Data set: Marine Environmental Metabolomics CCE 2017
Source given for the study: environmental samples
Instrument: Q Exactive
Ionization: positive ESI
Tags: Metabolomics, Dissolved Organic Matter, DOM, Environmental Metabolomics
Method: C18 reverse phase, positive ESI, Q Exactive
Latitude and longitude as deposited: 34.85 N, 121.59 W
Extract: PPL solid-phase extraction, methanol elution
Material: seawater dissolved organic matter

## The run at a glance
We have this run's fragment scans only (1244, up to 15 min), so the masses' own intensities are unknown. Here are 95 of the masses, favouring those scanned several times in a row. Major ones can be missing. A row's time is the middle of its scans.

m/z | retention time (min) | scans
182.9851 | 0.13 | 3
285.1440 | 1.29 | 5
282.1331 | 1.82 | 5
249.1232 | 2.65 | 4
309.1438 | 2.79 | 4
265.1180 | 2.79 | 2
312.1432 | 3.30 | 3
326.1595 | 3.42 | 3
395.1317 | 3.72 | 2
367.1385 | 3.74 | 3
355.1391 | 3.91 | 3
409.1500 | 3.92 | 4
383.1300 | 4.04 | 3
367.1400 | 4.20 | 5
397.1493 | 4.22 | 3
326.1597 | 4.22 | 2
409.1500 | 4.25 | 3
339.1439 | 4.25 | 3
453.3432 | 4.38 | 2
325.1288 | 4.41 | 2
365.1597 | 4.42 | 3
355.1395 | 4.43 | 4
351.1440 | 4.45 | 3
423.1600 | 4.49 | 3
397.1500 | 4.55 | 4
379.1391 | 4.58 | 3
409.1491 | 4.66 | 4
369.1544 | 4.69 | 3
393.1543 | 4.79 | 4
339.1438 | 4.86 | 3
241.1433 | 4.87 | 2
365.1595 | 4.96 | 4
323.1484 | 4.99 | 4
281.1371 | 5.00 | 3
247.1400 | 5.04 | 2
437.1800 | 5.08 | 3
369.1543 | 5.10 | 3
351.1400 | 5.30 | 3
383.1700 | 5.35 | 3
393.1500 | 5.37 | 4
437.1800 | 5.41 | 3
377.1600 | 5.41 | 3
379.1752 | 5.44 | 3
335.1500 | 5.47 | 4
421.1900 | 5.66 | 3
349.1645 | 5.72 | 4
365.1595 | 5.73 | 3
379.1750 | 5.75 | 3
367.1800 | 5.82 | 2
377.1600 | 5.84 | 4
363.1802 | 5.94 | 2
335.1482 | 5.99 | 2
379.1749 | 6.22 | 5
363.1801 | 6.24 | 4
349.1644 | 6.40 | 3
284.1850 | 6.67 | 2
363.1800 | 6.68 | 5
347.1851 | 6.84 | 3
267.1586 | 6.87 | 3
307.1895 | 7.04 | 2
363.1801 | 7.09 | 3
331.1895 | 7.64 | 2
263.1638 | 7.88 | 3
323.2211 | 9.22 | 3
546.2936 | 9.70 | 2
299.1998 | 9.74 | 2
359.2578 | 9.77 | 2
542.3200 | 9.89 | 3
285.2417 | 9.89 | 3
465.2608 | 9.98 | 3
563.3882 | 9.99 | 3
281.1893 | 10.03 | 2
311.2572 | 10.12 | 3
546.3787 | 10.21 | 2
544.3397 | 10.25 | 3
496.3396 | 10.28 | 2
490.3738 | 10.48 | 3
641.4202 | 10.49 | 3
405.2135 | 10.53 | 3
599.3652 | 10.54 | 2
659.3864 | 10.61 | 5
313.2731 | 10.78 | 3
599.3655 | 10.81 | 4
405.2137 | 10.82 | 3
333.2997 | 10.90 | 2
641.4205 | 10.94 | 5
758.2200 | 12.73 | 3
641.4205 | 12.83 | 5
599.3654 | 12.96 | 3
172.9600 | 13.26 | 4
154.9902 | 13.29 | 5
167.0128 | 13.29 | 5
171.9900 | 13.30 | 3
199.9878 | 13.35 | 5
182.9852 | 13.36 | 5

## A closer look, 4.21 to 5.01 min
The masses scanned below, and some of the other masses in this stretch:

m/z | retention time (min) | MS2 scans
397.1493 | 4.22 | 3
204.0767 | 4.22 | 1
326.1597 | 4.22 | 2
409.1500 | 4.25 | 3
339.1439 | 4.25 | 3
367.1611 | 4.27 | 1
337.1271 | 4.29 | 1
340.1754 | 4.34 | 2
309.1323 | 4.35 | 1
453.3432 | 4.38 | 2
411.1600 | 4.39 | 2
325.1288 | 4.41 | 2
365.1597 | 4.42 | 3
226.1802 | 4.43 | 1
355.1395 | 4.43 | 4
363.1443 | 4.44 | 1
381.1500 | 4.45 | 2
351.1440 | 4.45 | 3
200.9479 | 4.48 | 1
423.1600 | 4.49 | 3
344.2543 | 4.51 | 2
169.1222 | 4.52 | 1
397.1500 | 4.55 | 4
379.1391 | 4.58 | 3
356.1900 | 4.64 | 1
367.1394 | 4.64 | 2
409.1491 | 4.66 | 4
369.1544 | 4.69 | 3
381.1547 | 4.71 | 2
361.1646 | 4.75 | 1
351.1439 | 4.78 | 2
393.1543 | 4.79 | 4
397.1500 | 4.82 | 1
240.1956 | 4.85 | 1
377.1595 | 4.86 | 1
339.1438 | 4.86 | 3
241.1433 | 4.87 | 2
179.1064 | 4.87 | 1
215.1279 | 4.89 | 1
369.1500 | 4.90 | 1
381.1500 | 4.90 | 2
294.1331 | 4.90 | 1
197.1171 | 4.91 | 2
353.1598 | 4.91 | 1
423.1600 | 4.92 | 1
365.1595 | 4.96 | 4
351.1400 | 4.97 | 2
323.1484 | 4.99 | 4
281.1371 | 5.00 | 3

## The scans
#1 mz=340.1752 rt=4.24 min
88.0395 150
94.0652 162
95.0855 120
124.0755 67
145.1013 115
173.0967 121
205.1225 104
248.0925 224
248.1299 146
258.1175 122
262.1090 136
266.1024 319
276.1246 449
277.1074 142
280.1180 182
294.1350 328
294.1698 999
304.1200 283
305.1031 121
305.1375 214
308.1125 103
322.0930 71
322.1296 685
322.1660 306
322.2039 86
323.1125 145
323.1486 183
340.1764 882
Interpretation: Tentative composition C17H26NO6+. (p = 0.79).
Annotated peaks: 88.0395 C3H6NO2+; 94.0652 C6H8N+; 95.0855 C7H11+; 124.0755 C7H10NO+; 173.0967 C12H13O+; 205.1225 C13H17O2+; 266.1024 C13H16NO5+ (loss of C4H10O); 277.1074 C15H17O5+; 280.1180 C14H18NO5+ (loss of C3H8O); 294.1350 C15H20NO5+ (loss of C2H6O); 294.1698 C16H24NO4+ (loss of CH2O2); 305.1375 C17H21O5+ (loss of H2O + NH3); 322.1660 C17H24NO5+ (loss of H2O); 323.1486 C17H23O6+ (loss of NH3); 340.1764 precursor

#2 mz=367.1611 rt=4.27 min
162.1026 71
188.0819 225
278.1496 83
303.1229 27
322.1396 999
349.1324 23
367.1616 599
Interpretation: Tentative composition C16H23N4O6+. (p = 0.76).
Annotated peaks: 162.1026 C9H12N3+; 188.0819 C10H10N3O+; 278.1496 C14H20N3O3+ (loss of C2H3NO3); 322.1396 C15H20N3O5+ (loss of CH3NO); 367.1616 precursor

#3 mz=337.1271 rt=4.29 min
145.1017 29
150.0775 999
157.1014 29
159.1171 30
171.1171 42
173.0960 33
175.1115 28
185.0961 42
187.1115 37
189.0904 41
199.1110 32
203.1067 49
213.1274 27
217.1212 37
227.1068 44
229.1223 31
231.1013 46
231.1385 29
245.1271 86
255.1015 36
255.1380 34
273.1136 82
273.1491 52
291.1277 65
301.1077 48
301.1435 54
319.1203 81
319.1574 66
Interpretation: The ion is C17H21O7+. This scan alone may not settle the call. Some main peaks are unassigned, so the spectrum may be mixed.

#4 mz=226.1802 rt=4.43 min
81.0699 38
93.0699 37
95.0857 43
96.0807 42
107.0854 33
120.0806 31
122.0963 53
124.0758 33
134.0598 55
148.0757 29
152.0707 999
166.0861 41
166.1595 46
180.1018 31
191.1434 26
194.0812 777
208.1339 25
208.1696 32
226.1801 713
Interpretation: Tentative composition C13H24NO2+. The call may need more than this one scan. Some main peaks are unassigned, so the spectrum may be mixed.

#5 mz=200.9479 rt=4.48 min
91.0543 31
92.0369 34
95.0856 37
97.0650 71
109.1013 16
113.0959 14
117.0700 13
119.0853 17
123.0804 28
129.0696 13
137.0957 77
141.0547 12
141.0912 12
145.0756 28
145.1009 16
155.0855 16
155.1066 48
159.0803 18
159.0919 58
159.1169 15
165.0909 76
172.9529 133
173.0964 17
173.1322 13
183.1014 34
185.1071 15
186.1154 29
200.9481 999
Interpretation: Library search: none. No confident formula. Losses from the precursor: CO to 172.9529.

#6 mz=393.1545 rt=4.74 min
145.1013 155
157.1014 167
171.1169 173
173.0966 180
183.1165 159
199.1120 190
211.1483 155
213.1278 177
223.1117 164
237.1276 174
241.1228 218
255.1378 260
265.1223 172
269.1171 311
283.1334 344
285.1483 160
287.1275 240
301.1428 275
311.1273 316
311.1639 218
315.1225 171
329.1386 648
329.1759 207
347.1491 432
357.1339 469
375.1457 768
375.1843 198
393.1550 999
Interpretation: The ion is C20H25O8+. (p = 1.00).
Annotated peaks: 157.1014 C12H13+; 171.1169 C13H15+; 173.0966 C12H13O+; 183.1165 C14H15+; 199.1120 C14H15O+; 211.1483 C16H19+; 213.1278 C15H17O+; 223.1117 C16H15O+; 237.1276 C17H17O+; 241.1228 C16H17O2+; 255.1378 C17H19O2+; 265.1223 C18H17O2+; 269.1171 C17H17O3+; 283.1334 C18H19O3+; 285.1483 C18H21O3+; 287.1275 C17H19O4+; 301.1428 C18H21O4+ (loss of C2H4O4); 311.1273 C19H19O4+; 315.1225 C18H19O5+ (loss of C2H6O3); 329.1386 C19H21O5+ (loss of CH2O2 + H2O); 347.1491 C19H23O6+ (loss of CH2O2); 357.1339 C20H21O6+ (loss of 2 H2O); 393.1550 precursor

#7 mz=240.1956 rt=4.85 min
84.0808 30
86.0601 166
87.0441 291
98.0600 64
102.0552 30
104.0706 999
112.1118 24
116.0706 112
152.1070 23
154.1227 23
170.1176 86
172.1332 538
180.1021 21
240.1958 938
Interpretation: The ion is C14H26NO2+. (p = 1.00).
Annotated peaks: 86.0601 C4H8NO+; 87.0441 C4H7O2+; 98.0600 C5H8NO+; 104.0706 C4H10NO2+; 116.0706 C5H10NO2+; 170.1176 C9H16NO2+ (loss of C5H10); 172.1332 C9H18NO2+ (loss of C5H8); 240.1958 precursor

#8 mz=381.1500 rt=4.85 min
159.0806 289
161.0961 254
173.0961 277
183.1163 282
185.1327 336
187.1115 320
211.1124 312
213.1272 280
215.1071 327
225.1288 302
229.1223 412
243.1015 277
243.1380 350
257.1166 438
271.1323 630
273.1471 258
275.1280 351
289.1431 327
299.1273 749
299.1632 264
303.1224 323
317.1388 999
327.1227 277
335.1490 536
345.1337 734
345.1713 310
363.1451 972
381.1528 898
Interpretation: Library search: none. No confident formula.

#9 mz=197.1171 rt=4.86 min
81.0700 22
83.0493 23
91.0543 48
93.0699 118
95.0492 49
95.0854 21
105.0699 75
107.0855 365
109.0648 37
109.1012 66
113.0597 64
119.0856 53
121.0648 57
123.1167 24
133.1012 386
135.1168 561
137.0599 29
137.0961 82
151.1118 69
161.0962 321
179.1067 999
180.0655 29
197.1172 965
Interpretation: Putatively Loliolide (C11H16O3, [M+H]+): CC1(C)CC(O)CC2(C)OC(=O)C=C12. (Organoheterocyclic compounds / Benzofurans).
Annotated peaks: 81.0700 C6H9+; 83.0493 C5H7O+; 91.0543 C7H7+; 93.0699 C7H9+; 95.0492 C6H7O+; 95.0854 C7H11+; 105.0699 C8H9+ (loss of C3H8O3); 107.0855 C8H11+ (loss of C3H6O3); 109.0648 C7H9O+ (loss of C4H8O2); 109.1012 C8H13+ (loss of C3H4O3); 113.0597 C6H9O2+ (loss of C5H8O); 119.0856 C9H11+ (loss of C2H6O3); 121.0648 C8H9O+ (loss of C3H8O2); 123.1167 C9H15+ (loss of C2H2O3); 135.1168 C10H15+ (loss of CH2O3); 137.0599 C8H9O2+ (loss of C3H8O); 137.0961 C9H13O+ (loss of C2H4O2); 151.1118 C10H15O+ (loss of CH2O2); 161.0962 C11H13O+ (loss of 2 H2O); 179.1067 C11H15O2+ (loss of H2O); 197.1172 precursor

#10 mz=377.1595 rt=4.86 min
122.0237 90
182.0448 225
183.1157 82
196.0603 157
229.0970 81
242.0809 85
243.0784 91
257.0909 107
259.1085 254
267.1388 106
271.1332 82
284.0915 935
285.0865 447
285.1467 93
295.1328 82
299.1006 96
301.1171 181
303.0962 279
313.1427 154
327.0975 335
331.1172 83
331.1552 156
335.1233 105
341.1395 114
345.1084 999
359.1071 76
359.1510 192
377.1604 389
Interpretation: The ion is C20H25O7+. This scan alone may not settle the call. Some main peaks are unassigned, so the spectrum may be mixed.

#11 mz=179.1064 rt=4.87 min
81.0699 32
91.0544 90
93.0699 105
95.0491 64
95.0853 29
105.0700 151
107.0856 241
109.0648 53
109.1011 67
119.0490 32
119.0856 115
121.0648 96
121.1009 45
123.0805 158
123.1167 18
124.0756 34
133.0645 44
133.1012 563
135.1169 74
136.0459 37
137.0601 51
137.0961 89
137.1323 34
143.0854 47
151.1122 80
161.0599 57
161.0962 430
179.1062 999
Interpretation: Comes out with scan 9, and together they fit one molecule, C11H16O3, as [M+H]+ there and [M+H-H2O]+ here. The ion is then C11H15O2+.
Annotated peaks: 81.0699 C6H9+ (loss of C5H6O2); 91.0544 C7H7+ (loss of C4H8O2); 93.0699 C7H9+ (loss of C4H6O2); 95.0491 C6H7O+ (loss of C5H8O); 95.0853 C7H11+ (loss of C4H4O2); 105.0700 C8H9+ (loss of C3H6O2); 107.0856 C8H11+ (loss of C3H4O2); 109.0648 C7H9O+ (loss of C4H6O); 109.1011 C8H13+ (loss of C3H2O2); 119.0490 C8H7O+ (loss of C3H8O); 119.0856 C9H11+ (loss of C2H4O2); 121.0648 C8H9O+ (loss of C3H6O); 121.1009 C9H13+ (loss of C2H2O2); 123.0805 C8H11O+ (loss of C3H4O); 133.0645 C9H9O+ (loss of C2H6O); 135.1169 C10H15+ (loss of CO2); 137.0601 C8H9O2+ (loss of C3H6); 137.0961 C9H13O+ (loss of C2H2O); 143.0854 C11H11+ (loss of 2 H2O); 151.1122 C10H15O+ (loss of CO); 161.0962 C11H13O+ (loss of H2O); 179.1062 precursor

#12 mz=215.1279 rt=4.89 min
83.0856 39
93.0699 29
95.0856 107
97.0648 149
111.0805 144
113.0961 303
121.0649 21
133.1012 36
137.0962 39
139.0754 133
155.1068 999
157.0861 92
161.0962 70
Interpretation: The ion is C11H19O4+. (p = 1.00). Class: Keto acids and derivatives.
Annotated peaks: 95.0856 C7H11+; 97.0648 C6H9O+; 111.0805 C7H11O+; 113.0961 C7H13O+; 139.0754 C8H11O2+ (loss of C3H8O2); 155.1068 C9H15O2+ (loss of C2H4O2); 157.0861 C8H13O3+ (loss of C3H6O); 161.0962 C11H13O+ (loss of 3 H2O)

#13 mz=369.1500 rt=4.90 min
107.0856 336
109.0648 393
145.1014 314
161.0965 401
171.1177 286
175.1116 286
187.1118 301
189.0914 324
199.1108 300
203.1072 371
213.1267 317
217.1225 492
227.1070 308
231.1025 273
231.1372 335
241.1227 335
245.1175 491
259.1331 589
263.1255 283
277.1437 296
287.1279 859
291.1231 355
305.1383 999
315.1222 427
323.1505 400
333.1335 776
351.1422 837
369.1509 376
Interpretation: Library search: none. No confident formula. By mass alone: 109.0648 C7H9O+, 107.0856 C8H11+.

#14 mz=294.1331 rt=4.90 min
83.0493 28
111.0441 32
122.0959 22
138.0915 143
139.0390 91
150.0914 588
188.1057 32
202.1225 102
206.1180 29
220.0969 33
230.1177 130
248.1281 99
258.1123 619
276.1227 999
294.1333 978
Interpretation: Likely formula C15H19NO5 ([M+H]+, ion C15H20NO5+). (p = 0.84).
Annotated peaks: 138.0915 C8H12NO+; 139.0390 C7H7O3+; 150.0914 C9H12NO+; 202.1225 C13H16NO+ (loss of C2H4O4); 230.1177 C14H16NO2+ (loss of CH2O2 + H2O); 248.1281 C14H18NO3+ (loss of CH2O2); 258.1123 C15H16NO3+ (loss of 2 H2O); 276.1227 C15H18NO4+ (loss of H2O); 294.1333 precursor

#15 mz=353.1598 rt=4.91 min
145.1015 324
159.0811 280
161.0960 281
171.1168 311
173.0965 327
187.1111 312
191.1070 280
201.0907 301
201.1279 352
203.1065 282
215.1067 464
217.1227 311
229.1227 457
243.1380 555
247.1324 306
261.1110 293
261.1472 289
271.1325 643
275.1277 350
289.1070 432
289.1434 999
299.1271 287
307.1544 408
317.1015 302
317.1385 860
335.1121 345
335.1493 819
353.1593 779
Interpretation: Likely formula C18H24O7 ([M+H]+, ion C18H25O7+). (p = 0.89).
Possible structures for C18H24O7 [M+H]+ (probability): CC(O)C1OC(=O)CC2C1CC1OC(=O)C3(C)C(O)C4OC4C2(C)C13 (in silico), p=0.13; other, p=0.87
Annotated peaks: 159.0811 C11H11O+; 161.0960 C11H13O+; 171.1168 C13H15+; 173.0965 C12H13O+; 187.1111 C13H15O+; 191.1070 C12H15O2+; 201.0907 C13H13O2+; 201.1279 C14H17O+; 203.1065 C13H15O2+; 215.1067 C14H15O2+; 217.1227 C14H17O2+; 229.1227 C15H17O2+; 243.1380 C16H19O2+; 247.1324 C15H19O3+; 271.1325 C17H19O3+; 275.1277 C16H19O4+ (loss of C2H6O3); 289.1070 C16H17O5+; 289.1434 C17H21O4+ (loss of CH2O2 + H2O); 299.1271 C18H19O4+ (loss of 3 H2O); 307.1544 C17H23O5+ (loss of CH2O2); 317.1385 C18H21O5+ (loss of 2 H2O); 335.1493 C18H23O6+ (loss of H2O); 353.1593 precursor

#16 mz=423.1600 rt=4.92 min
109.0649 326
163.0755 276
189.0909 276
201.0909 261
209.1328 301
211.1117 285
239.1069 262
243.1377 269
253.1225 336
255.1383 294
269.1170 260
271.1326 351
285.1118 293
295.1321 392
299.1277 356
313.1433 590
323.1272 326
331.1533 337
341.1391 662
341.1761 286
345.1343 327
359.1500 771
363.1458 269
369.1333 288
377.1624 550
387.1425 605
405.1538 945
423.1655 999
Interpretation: Reads as calcium adduct ion (CaC16H33NO7S+). This scan alone may not settle the call. (p = 0.80)

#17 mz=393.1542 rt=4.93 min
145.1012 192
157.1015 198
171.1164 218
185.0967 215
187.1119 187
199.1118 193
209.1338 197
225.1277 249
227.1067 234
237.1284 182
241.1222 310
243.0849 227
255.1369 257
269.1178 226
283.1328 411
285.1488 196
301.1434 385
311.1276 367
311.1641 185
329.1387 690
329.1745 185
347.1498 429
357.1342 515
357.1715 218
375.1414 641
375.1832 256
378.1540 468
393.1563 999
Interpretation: The ion is C20H25O8+. (p = 1.00).
Possible structures for C20H24O8 [M+H]+ (probability): CC1=CC(=O)C(O)C2(C)C1CC1OC(=O)C(C)C(CC(=O)O)C13COC(=O)C23, p=0.07; CC1C(=O)OC2CC34C5CC(C(C)(C)C)C36CC(=O)OC6OC4(C(=O)O5)C21O, p=0.06; CC1C(=O)OC2C1C13OC4OC(=O)CC45C(C(C)(C)C)CC(OC1=O)C35C2O, p=0.04; other, p=0.83
Annotated peaks: 157.1015 C12H13+; 171.1164 C13H15+; 185.0967 C13H13O+; 187.1119 C13H15O+; 199.1118 C14H15O+; 225.1277 C16H17O+; 227.1067 C15H15O2+; 237.1284 C17H17O+; 241.1222 C16H17O2+; 269.1178 C17H17O3+; 283.1328 C18H19O3+; 285.1488 C18H21O3+; 301.1434 C18H21O4+ (loss of C2H4O4); 311.1276 C19H19O4+; 329.1387 C19H21O5+ (loss of CH2O2 + H2O); 347.1498 C19H23O6+ (loss of CH2O2); 357.1342 C20H21O6+ (loss of 2 H2O); 393.1563 precursor

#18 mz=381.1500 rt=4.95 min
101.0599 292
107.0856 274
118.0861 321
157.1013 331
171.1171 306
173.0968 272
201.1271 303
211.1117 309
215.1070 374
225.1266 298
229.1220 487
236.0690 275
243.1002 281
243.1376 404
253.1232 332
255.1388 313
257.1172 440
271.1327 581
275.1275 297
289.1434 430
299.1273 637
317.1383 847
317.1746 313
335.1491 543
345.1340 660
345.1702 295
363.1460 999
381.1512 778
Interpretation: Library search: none. No confident formula. By mass alone: 171.1171 C13H15+, 157.1013 C12H13+, 118.0861 C5H12NO2+, 107.0856 C8H11+, 101.0599 C5H9O2+.

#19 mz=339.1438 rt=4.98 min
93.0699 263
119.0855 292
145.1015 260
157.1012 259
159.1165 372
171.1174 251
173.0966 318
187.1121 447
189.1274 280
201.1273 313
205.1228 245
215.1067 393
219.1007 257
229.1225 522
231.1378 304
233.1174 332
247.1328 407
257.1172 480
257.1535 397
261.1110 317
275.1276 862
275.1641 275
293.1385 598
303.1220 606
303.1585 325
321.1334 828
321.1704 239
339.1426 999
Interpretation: Likely formula C17H22O7 ([M+H]+, ion C17H23O7+). (p = 0.91).
Annotated peaks: 93.0699 C7H9+; 119.0855 C9H11+; 157.1012 C12H13+; 159.1165 C12H15+; 171.1174 C13H15+; 173.0966 C12H13O+; 187.1121 C13H15O+; 189.1274 C13H17O+; 201.1273 C14H17O+; 205.1228 C13H17O2+; 215.1067 C14H15O2+; 219.1007 C13H15O3+; 229.1225 C15H17O2+; 231.1378 C15H19O2+; 233.1174 C14H17O3+; 247.1328 C15H19O3+ (loss of C2H4O4); 257.1172 C16H17O3+; 275.1276 C16H19O4+ (loss of CH2O2 + H2O); 293.1385 C16H21O5+ (loss of CH2O2); 303.1220 C17H19O5+ (loss of 2 H2O); 321.1334 C17H21O6+ (loss of H2O); 339.1426 precursor

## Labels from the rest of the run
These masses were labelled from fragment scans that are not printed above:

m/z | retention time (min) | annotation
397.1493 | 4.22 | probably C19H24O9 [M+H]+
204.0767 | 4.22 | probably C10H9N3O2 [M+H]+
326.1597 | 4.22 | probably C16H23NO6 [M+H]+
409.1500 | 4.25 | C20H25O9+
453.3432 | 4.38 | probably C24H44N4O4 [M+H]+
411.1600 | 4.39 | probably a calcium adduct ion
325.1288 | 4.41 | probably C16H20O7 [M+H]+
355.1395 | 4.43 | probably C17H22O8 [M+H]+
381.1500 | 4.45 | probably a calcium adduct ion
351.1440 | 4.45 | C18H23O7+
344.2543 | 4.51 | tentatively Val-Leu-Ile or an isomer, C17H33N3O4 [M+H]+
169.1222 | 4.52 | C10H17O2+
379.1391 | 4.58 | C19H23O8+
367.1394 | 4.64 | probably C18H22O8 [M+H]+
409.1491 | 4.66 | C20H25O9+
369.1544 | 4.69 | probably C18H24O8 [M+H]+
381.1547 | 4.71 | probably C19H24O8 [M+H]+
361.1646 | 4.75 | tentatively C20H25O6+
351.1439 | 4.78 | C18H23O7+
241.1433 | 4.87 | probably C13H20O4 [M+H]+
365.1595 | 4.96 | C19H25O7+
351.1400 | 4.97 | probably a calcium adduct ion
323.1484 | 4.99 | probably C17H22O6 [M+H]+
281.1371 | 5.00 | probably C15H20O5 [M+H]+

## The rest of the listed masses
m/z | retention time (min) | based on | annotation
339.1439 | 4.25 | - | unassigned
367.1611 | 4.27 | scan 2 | tentatively C16H23N4O6+
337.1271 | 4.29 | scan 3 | probably C17H21O7+ (the spectrum may be mixed)
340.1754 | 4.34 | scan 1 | tentatively C17H26NO6+
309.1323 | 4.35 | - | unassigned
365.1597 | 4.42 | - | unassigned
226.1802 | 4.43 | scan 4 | tentatively C13H24NO2+ (the spectrum may be mixed)
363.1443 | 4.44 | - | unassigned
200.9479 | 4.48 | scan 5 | unassigned
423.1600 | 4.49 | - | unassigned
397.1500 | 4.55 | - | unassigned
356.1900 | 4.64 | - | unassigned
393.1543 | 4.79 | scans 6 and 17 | C20H25O8+
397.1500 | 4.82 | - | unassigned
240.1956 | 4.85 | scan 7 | C14H26NO2+
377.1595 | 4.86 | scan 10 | probably C20H25O7+ (the spectrum may be mixed)
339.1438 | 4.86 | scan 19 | probably C17H22O7 [M+H]+
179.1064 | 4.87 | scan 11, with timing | probably [M+H-H2O]+ of the molecule that gives 197.1171 (putatively Loliolide)
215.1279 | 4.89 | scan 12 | C11H19O4+
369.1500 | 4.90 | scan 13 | unassigned
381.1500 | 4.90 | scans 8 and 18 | unassigned
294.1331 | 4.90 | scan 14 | probably C15H19NO5 [M+H]+
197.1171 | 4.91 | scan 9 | putatively Loliolide, C11H16O3 [M+H]+
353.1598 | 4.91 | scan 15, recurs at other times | probably C18H24O7 [M+H]+ (perhaps background, or a peak's tail)
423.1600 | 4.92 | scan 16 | probably a calcium adduct ion

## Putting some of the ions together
- At 4.91 min, 2 masses probably come from one molecule, putatively Loliolide (C11H16O3): 197.1171 [M+H]+ and 179.1064 [M+H-H2O]+.